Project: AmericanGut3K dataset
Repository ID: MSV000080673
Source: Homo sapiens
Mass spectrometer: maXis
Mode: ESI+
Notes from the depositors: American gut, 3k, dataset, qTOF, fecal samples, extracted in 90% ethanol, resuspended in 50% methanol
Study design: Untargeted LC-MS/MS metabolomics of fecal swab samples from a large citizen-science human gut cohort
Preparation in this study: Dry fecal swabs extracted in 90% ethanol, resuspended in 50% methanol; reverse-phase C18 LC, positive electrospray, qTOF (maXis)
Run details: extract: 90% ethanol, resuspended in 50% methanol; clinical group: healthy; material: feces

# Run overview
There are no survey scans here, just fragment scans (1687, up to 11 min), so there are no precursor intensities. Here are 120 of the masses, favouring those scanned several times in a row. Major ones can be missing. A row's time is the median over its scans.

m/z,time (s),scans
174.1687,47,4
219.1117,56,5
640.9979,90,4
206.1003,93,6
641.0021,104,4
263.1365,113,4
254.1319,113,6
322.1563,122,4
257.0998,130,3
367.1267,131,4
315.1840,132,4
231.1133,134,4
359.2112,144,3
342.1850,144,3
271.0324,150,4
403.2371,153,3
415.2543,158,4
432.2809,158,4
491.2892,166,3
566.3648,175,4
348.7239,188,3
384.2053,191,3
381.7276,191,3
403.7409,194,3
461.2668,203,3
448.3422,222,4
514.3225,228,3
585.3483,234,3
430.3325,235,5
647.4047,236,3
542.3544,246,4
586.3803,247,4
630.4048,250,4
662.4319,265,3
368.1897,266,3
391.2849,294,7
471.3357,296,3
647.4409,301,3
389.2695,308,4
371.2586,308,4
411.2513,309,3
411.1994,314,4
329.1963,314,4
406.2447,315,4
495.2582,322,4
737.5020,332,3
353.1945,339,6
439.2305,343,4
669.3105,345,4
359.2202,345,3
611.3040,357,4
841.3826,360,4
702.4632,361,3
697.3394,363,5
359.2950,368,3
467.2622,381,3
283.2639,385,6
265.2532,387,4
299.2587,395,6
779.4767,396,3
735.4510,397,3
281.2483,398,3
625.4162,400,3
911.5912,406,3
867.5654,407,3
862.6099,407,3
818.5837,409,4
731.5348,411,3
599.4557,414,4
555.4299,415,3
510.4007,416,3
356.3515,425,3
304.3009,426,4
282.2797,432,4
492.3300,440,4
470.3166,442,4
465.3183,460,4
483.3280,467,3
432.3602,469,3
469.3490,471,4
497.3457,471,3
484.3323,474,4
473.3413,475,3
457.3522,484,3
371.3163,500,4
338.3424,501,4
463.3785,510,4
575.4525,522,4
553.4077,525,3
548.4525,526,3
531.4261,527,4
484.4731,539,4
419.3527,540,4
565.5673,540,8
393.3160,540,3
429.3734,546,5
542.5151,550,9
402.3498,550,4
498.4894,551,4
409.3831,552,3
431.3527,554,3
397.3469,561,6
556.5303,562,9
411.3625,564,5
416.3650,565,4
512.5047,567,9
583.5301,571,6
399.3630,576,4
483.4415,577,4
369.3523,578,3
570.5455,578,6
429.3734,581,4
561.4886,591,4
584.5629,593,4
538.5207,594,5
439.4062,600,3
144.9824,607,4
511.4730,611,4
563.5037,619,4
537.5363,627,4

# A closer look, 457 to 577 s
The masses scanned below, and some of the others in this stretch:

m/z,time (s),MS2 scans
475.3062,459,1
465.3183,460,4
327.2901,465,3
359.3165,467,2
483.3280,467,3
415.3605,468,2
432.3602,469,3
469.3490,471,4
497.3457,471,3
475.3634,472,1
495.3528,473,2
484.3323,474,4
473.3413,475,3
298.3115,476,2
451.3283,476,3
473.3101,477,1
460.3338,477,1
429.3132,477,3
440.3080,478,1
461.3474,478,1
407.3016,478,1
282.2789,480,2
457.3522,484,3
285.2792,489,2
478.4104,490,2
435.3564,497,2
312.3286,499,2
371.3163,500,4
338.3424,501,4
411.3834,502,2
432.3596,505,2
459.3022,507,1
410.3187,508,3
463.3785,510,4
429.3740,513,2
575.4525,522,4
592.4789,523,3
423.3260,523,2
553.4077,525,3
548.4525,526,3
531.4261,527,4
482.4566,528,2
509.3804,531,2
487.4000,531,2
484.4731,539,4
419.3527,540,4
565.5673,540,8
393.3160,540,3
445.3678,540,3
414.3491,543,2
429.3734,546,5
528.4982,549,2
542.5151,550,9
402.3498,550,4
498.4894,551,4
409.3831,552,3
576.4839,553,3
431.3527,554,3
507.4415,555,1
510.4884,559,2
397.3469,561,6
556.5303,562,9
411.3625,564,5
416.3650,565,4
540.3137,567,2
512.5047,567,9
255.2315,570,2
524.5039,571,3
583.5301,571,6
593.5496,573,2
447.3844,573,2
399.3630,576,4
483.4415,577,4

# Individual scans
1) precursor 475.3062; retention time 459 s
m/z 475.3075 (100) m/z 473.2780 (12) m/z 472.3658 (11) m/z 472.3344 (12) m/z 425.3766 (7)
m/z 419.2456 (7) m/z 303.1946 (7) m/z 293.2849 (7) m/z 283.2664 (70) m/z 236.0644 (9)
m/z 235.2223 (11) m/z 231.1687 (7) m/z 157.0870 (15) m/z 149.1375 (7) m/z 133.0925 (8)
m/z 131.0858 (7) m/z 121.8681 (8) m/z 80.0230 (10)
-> Ion formula probably C28H43O6+.

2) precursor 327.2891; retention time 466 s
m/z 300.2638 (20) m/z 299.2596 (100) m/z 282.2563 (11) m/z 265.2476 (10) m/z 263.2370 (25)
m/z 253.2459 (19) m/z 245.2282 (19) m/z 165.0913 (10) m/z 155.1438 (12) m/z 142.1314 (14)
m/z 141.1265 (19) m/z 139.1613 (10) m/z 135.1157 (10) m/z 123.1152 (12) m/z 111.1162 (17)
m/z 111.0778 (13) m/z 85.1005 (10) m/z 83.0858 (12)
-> Composition C20H39O3+; not identified further. This scan alone may not settle the call.
Fragment ions:
- m/z 299.2596 C18H35O3+
- m/z 263.2370 C18H31O+
- m/z 155.1438 C10H19O+
- m/z 111.1162 C8H15+
- m/z 85.1005 C6H13+
- m/z 83.0858 C6H11+

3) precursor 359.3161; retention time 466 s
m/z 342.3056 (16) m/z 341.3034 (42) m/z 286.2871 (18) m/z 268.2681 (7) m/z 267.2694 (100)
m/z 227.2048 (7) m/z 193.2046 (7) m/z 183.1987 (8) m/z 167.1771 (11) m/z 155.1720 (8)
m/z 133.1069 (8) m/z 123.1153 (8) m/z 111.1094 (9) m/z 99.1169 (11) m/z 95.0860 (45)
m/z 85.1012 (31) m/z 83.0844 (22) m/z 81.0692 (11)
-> Ion C21H43O4+, likely [M+H]+ of C21H42O4; structure open. This scan alone may not settle the call.
Fragment ions:
- m/z 267.2694 C18H35O+
- m/z 99.1169 C7H15+
- m/z 95.0860 C7H11+
- m/z 85.1012 C6H13+
- m/z 81.0692 C6H9+

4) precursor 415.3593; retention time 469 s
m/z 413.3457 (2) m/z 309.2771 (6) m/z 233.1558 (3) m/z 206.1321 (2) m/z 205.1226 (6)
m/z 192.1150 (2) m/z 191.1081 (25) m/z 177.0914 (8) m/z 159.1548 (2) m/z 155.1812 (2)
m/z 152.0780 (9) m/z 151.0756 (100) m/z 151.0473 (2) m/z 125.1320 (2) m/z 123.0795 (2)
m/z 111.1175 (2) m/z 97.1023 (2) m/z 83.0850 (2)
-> Ion formula probably C28H47O2+. This scan alone may not settle the call.
Chance of each structure for C28H46O2 [M+H]+:
- CC(=CCCC1(C)CCc2cc(O)c(C)c(C)c2O1)CCCC(C)CCCC(C)C 0.09
- dehydro-gamma-tocopherol, Cc1c(O)cc2c(c1C)OC(C)(CCCC(C)CCCC(C)CCCC(C)C)C=C2 0.09
- CC(=CCCC(C)CCCC1(C)CCc2c(C)c(O)cc(C)c2O1)CCCC(C)C 0.06
- CC(C)=CCCC(C)CCCC(C)CCCC1(C)CCc2cc(O)c(C)c(C)c2O1 0.06
- CC(=CCCC(C)CCCC1(C)CCc2cc(O)c(C)c(C)c2O1)CCCC(C)C 0.05
- something else 0.65
Fragment ions:
- m/z 205.1226 C13H17O2+
- m/z 177.0914 C11H13O2+
- m/z 151.0756 C9H11O2+

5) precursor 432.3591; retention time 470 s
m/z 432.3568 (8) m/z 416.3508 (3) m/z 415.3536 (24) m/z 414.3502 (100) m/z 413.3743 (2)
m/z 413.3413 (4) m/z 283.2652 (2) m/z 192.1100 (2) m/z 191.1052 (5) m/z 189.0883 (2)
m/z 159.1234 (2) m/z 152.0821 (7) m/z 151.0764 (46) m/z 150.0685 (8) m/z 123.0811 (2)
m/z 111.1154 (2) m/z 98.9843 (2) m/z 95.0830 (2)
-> Ion formula probably C26H46N3O2+. This scan alone may not settle the call.

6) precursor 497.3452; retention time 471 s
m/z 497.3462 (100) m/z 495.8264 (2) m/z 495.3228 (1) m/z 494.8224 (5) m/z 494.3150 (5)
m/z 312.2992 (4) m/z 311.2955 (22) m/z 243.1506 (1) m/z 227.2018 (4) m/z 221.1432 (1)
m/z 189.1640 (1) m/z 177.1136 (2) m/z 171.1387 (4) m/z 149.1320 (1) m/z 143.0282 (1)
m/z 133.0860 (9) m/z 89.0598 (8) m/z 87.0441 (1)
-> Ion formula probably C26H50NaO7+.
Fragment ions:
- m/z 497.3462 C26H50NaO7+ precursor
- m/z 311.2955 C20H39O2+
- m/z 227.2018 C14H27O2+
- m/z 189.1640 C14H21+
- m/z 171.1387 C10H19O2+
- m/z 149.1320 C11H17+
- m/z 87.0441 C4H7O2+

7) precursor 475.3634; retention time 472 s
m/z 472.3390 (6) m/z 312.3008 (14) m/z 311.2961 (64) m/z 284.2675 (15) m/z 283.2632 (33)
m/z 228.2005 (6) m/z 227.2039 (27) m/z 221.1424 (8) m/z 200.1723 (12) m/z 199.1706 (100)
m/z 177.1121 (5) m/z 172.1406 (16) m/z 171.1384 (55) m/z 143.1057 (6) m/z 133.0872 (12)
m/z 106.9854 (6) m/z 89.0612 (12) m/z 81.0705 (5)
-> Ion formula probably C26H51O7+.

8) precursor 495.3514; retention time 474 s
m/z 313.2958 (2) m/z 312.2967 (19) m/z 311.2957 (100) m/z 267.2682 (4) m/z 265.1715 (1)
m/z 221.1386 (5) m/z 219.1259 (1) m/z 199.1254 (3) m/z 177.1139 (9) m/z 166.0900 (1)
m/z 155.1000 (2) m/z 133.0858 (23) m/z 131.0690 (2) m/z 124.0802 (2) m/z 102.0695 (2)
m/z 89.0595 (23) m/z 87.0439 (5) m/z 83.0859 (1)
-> Low-mass fragments fit 133.0858 C6H13O3+, 89.0595 C4H9O2+. Often a marker: 133.0858 (polyethylene glycol unit), 89.0595 (polyethylene glycol unit); isomers are possible.

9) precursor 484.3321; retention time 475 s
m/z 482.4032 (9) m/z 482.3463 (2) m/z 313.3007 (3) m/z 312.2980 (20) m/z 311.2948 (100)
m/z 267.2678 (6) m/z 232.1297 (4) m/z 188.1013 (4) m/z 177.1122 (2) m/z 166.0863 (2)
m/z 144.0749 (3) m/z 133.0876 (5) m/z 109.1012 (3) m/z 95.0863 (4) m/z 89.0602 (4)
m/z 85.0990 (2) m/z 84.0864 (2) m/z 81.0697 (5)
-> Low-mass fragments fit 81.0697 C6H9+. Ranked ion formulas (unconfirmed): C23H52NO5P2+ 0.12.

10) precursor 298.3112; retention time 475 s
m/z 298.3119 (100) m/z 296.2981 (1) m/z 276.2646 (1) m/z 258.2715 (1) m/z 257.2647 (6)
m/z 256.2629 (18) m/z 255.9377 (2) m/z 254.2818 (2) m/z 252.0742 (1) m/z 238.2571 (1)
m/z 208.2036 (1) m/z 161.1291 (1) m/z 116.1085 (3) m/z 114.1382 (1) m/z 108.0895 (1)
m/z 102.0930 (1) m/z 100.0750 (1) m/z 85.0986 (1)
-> [M+H]+ of C19H39NO; a weak lead is N-ethylheptadecanamide, CCCCCCCCCCCCCCCCC(=O)NCC or something close to it. Likely class: Fatty Acyls. This scan alone may not settle the call.
Fragment ions:
- m/z 298.3119 C19H40NO+ precursor
- m/z 256.2629 C16H34NO+
- m/z 100.0750 C5H10NO+

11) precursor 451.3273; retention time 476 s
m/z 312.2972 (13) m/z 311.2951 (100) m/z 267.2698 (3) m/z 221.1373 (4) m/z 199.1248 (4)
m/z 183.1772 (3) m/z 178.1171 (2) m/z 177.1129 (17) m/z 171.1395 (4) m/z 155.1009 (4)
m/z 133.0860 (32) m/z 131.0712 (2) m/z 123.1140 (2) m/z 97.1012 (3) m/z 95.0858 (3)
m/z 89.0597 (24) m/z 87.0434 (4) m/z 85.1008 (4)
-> Ranked ion formulas (unconfirmed): C23H47O8+ 0.72. Top candidate: [M+H]+ of C23H46O8. If C23H47O8+: assigned ions: 311.2951 C20H39O2+, 177.1129 C8H17O4+, 133.0860 C6H13O3+, 89.0597 C4H9O2+, 85.1008 C6H13+.

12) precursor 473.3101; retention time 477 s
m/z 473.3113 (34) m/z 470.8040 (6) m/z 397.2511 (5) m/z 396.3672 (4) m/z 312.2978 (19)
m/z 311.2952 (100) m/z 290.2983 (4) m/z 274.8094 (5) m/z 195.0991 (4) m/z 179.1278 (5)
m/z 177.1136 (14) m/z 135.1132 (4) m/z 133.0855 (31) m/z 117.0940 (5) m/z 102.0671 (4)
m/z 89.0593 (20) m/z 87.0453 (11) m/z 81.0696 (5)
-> Ion formula probably C25H45O8+. This scan alone may not settle the call.
Fragment ions:
- m/z 473.3113 C25H45O8+ precursor
- m/z 311.2952 C20H39O2+
- m/z 179.1278 C8H19O4+
- m/z 133.0855 C6H13O3+
- m/z 89.0593 C4H9O2+
- m/z 81.0696 C6H9+

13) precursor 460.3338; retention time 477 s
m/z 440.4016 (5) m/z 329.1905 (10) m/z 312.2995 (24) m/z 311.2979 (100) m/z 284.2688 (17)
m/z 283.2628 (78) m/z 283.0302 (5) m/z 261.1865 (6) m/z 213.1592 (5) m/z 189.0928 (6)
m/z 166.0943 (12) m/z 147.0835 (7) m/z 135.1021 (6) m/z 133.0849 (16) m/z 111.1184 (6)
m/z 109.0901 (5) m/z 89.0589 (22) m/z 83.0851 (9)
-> Low-mass fragments fit 135.1021 C6H15O3+, 83.0851 C6H11+.

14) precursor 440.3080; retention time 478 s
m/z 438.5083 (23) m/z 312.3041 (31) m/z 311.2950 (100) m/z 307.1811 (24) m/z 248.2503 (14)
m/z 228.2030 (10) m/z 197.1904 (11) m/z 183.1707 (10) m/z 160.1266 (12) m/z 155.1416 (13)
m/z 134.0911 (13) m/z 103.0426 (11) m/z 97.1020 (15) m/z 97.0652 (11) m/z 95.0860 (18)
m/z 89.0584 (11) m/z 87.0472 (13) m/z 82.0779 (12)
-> Low-mass fragments fit 97.0652 C6H9O+, 95.0860 C7H11+.

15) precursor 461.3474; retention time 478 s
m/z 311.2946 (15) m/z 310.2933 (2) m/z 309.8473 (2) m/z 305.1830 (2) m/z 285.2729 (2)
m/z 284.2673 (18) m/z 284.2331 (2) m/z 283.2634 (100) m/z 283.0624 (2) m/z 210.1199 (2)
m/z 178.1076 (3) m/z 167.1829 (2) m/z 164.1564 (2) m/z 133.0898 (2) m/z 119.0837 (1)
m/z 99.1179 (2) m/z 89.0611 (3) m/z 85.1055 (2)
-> Ion formula probably C25H49O7+. This scan alone may not settle the call.
Fragment ions:
- m/z 311.2946 C20H39O2+
- m/z 283.2634 C18H35O2+

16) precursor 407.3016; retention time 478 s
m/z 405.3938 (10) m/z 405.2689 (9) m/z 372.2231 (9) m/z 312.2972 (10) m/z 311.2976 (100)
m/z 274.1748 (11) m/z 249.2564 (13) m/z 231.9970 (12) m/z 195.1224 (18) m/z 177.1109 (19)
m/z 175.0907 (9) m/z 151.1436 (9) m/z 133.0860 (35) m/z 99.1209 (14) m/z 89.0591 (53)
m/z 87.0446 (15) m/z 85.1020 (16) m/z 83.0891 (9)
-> Ion formula probably C21H43O7+. This scan alone may not settle the call.

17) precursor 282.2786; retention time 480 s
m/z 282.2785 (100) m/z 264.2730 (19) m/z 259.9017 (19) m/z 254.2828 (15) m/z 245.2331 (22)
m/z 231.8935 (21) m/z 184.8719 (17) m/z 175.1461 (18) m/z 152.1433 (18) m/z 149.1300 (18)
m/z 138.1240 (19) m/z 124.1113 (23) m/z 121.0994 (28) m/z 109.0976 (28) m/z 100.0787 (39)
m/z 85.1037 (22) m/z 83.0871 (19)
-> Composition C18H36NO+; not identified further. This scan alone may not settle the call. Some main peaks are unassigned, so the spectrum may be mixed.

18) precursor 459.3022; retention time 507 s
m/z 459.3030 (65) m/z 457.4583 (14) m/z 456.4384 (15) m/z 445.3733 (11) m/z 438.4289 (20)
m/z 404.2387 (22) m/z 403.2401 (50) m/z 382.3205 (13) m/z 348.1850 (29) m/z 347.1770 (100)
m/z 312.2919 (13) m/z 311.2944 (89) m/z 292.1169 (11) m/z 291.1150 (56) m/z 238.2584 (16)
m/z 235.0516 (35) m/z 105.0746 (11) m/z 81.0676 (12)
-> Composition C28H44O3P+; not identified further. This scan alone may not settle the call.

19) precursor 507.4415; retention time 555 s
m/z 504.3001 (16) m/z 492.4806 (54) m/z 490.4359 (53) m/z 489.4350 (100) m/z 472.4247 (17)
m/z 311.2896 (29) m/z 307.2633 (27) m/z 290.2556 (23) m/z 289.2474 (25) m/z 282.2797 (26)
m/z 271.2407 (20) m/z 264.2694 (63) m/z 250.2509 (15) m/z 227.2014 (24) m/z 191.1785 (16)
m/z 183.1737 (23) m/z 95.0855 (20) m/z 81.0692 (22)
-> Ion formula probably C32H59O4+. Some main peaks are unassigned, so the spectrum may be mixed.

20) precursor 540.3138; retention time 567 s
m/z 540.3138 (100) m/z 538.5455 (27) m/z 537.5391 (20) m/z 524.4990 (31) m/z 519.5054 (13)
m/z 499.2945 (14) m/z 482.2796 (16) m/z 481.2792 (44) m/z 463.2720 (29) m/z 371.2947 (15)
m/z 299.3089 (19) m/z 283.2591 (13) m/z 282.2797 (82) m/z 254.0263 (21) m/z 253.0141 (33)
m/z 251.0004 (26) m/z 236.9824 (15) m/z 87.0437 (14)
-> Low-mass fragments fit 87.0437 C4H7O2+.

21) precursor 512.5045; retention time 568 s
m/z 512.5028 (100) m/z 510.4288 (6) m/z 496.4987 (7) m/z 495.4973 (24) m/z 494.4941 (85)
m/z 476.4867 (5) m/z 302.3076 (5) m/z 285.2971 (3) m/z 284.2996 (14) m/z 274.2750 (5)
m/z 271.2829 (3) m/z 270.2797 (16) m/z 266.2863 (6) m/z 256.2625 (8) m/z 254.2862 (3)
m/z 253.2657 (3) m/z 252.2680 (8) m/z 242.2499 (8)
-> Probably Cer 32:0;O2, C32H65NO3, as [M+H]+. This scan alone may not settle the call.
Fragment ions:
- m/z 512.5028 C32H66NO3+ precursor
- m/z 494.4941 C32H64NO2+
- m/z 274.2750 C16H36NO2+
- m/z 270.2797 C17H36NO+
- m/z 252.2680 C17H34N+

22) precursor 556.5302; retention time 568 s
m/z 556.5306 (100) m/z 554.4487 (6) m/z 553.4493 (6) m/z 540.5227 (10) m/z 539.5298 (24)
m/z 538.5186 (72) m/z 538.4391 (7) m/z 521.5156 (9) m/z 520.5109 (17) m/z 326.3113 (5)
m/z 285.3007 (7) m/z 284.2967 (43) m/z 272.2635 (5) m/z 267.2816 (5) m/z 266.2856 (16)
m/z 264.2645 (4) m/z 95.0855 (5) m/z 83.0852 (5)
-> A weak lead: Cer 34:0;O3, C34H69NO4, [M+H]+. This scan alone may not settle the call.
Fragment ions:
- m/z 556.5306 C34H70NO4+ precursor
- m/z 538.5186 C34H68NO3+
- m/z 520.5109 C34H66NO2+
- m/z 95.0855 C7H11+
- m/z 83.0852 C6H11+

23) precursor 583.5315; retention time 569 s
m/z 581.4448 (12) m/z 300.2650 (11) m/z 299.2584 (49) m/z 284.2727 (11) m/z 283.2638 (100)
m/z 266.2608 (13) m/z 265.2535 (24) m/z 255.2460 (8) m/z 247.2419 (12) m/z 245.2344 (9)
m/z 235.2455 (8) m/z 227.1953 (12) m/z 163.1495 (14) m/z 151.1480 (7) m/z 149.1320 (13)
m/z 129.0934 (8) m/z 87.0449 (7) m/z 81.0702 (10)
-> Ion formula probably C36H71O5+.
Fragment ions:
- m/z 299.2584 C18H35O3+
- m/z 283.2638 C18H35O2+
- m/z 265.2535 C18H33O+
- m/z 247.2419 C18H31+
- m/z 151.1480 C11H19+
- m/z 149.1320 C11H17+
- m/z 87.0449 C4H7O2+
- m/z 81.0702 C6H9+

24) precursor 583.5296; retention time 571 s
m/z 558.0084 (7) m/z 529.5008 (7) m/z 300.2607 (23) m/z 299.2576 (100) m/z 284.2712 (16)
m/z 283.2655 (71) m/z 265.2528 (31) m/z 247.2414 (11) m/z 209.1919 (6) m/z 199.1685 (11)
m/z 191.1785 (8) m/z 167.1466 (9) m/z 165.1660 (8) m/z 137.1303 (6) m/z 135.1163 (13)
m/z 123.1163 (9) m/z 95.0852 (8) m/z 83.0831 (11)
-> Ion C36H71O5+, likely [M+H]+ of C36H70O5; structure open. Likely class: Fatty Acyls. This scan alone may not settle the call.
Chance of each structure for C36H70O5 [M+H]+:
- 12-(12-hydroxyoctadecanoyloxy)octadecanoic acid, CCCCCCC(O)CCCCCCCCCCC(=O)OC(CCCCCC)CCCCCCCCCCC(=O)O 0.11
- 12-(7-hydroxyoctadecanoyloxy)octadecanoic acid, CCCCCCCCCCCC(O)CCCCCC(=O)OC(CCCCCC)CCCCCCCCCCC(=O)O 0.05
- something else 0.84
Fragment ions:
- m/z 299.2576 C18H35O3+
- m/z 265.2528 C18H33O+
- m/z 247.2414 C18H31+
- m/z 135.1163 C10H15+
- m/z 123.1163 C9H15+
- m/z 95.0852 C7H11+

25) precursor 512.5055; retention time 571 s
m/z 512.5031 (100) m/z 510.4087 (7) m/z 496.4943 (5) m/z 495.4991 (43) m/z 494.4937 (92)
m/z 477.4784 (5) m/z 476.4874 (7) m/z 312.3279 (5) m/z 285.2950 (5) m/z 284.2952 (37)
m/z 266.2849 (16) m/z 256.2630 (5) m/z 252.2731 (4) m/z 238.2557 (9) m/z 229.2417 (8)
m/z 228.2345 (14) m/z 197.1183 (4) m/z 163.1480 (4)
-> Ion C32H66NO3+, likely [M+H]+ of C32H65NO3; structure open. Likely class: Sphingolipids. This scan alone may not settle the call.
Fragment ions:
- m/z 512.5031 C32H66NO3+ precursor
- m/z 494.4937 C32H64NO2+
- m/z 284.2952 C18H38NO+
- m/z 266.2849 C18H36N+
- m/z 256.2630 C16H34NO+
- m/z 163.1480 C12H19+

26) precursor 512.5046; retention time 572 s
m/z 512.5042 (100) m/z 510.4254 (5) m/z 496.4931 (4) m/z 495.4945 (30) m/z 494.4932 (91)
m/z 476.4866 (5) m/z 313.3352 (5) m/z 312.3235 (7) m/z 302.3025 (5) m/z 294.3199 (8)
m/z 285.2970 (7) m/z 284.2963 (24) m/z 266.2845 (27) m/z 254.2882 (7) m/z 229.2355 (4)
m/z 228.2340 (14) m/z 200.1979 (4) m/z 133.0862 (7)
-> A weak lead: Cer 32:0;O2, C32H65NO3, [M+H]+. This scan alone may not settle the call.
Fragment ions:
- m/z 512.5042 C32H66NO3+ precursor
- m/z 494.4932 C32H64NO2+
- m/z 266.2845 C18H36N+

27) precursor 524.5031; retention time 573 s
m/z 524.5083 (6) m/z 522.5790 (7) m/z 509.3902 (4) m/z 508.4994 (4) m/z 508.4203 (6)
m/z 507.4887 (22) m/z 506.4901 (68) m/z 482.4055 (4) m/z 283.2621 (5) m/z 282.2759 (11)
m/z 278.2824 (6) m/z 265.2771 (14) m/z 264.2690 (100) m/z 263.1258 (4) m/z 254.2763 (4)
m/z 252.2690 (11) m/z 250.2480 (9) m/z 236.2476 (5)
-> Ion C33H66NO3+, likely [M+H]+ of C33H65NO3; structure open. Likely class: Sphingolipids.
Fragment ions:
- m/z 524.5083 C33H66NO3+ precursor
- m/z 264.2690 C18H34N+
- m/z 252.2690 C17H34N+

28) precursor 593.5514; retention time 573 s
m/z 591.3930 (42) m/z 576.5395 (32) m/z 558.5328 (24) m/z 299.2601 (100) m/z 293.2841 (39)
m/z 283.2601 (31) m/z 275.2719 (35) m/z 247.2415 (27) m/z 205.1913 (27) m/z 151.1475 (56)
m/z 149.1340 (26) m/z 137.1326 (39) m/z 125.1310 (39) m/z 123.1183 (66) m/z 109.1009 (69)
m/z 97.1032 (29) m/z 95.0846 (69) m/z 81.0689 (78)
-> Ion formula probably C38H73O4+.

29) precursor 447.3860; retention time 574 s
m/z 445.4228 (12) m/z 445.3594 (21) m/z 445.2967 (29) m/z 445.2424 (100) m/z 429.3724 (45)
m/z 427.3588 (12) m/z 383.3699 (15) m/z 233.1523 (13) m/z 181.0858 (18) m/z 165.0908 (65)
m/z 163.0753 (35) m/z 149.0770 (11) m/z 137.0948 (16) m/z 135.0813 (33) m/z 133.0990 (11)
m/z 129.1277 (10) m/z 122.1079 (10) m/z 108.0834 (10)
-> Neutral losses: CH2O2 + H2O to 383.3699. Low-mass fragments fit 129.1277 C8H17O+.

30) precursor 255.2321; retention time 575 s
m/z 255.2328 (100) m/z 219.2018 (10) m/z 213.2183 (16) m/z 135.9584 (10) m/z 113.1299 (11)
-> Ion formula probably C16H31O2+. This scan alone may not settle the call.

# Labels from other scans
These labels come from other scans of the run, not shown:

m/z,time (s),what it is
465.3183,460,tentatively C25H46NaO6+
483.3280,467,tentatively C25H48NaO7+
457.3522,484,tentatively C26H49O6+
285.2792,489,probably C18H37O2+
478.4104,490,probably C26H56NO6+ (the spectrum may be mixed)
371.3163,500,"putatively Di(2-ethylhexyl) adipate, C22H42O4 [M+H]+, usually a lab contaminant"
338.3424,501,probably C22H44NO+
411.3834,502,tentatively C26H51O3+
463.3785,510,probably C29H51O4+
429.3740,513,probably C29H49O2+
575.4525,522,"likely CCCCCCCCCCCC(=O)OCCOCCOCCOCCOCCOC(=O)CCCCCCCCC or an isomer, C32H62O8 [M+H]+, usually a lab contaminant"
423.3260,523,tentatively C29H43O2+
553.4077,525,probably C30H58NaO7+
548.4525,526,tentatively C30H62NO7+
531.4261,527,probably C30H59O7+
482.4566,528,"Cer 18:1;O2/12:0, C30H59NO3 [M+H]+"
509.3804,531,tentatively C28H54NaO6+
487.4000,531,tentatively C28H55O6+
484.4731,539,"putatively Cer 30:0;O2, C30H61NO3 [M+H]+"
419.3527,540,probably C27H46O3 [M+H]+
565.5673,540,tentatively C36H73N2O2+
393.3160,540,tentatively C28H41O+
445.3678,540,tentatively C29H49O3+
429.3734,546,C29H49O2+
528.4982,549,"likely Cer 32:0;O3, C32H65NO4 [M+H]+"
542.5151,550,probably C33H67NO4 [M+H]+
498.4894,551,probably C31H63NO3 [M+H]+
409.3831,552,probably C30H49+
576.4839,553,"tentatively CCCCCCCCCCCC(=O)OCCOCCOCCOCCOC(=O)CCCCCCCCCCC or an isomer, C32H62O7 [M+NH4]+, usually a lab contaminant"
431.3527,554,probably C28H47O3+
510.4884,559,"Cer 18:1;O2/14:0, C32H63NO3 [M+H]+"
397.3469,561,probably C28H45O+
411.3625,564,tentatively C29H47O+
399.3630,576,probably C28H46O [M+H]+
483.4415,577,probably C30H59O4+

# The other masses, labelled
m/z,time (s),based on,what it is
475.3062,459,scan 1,tentatively C28H43O6+
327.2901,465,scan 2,probably C20H39O3+
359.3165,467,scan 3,probably C21H42O4 [M+H]+
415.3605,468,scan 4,tentatively C28H47O2+
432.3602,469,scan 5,tentatively C26H46N3O2+
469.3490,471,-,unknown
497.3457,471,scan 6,tentatively C26H50NaO7+
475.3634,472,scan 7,tentatively C26H51O7+
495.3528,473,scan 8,unknown
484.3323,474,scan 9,unknown
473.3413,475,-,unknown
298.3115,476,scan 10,"tentatively N-ethylheptadecanamide or an isomer, C19H39NO [M+H]+, usually a lab contaminant"
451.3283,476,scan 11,unknown
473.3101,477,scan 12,tentatively C25H45O8+
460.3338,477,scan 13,unknown
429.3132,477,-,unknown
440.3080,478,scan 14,unknown
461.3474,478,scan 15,tentatively C25H49O7+
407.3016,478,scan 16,tentatively C21H43O7+
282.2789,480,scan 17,probably C18H36NO+ (the spectrum may be mixed)
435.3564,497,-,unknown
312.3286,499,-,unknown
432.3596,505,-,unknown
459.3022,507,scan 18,probably C28H44O3P+
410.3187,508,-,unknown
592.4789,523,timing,"probably [M+NH4]+ of the molecule that gives 575.4525 (C32H62O8), usually a lab contaminant"
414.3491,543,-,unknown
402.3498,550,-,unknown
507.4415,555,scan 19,tentatively C32H59O4+ (the spectrum may be mixed)
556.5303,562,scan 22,"tentatively Cer 34:0;O3, C34H69NO4 [M+H]+"
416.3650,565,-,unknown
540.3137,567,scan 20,unknown
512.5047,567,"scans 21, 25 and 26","likely Cer 32:0;O2, C32H65NO3 [M+H]+"
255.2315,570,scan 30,tentatively C16H31O2+
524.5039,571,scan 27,probably C33H65NO3 [M+H]+
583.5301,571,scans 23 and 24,probably C36H70O5 [M+H]+
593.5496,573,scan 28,tentatively C38H73O4+
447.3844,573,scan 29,unknown

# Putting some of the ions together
- At 522 s, 2 masses probably come from one molecule, likely CCCCCCCCCCCC(=O)OCCOCCOCCOCCOCCOC(=O)CCCCCCCCC or an isomer (C32H62O8), usually a lab contaminant: 575.4525 [M+H]+ and 592.4789 [M+NH4]+.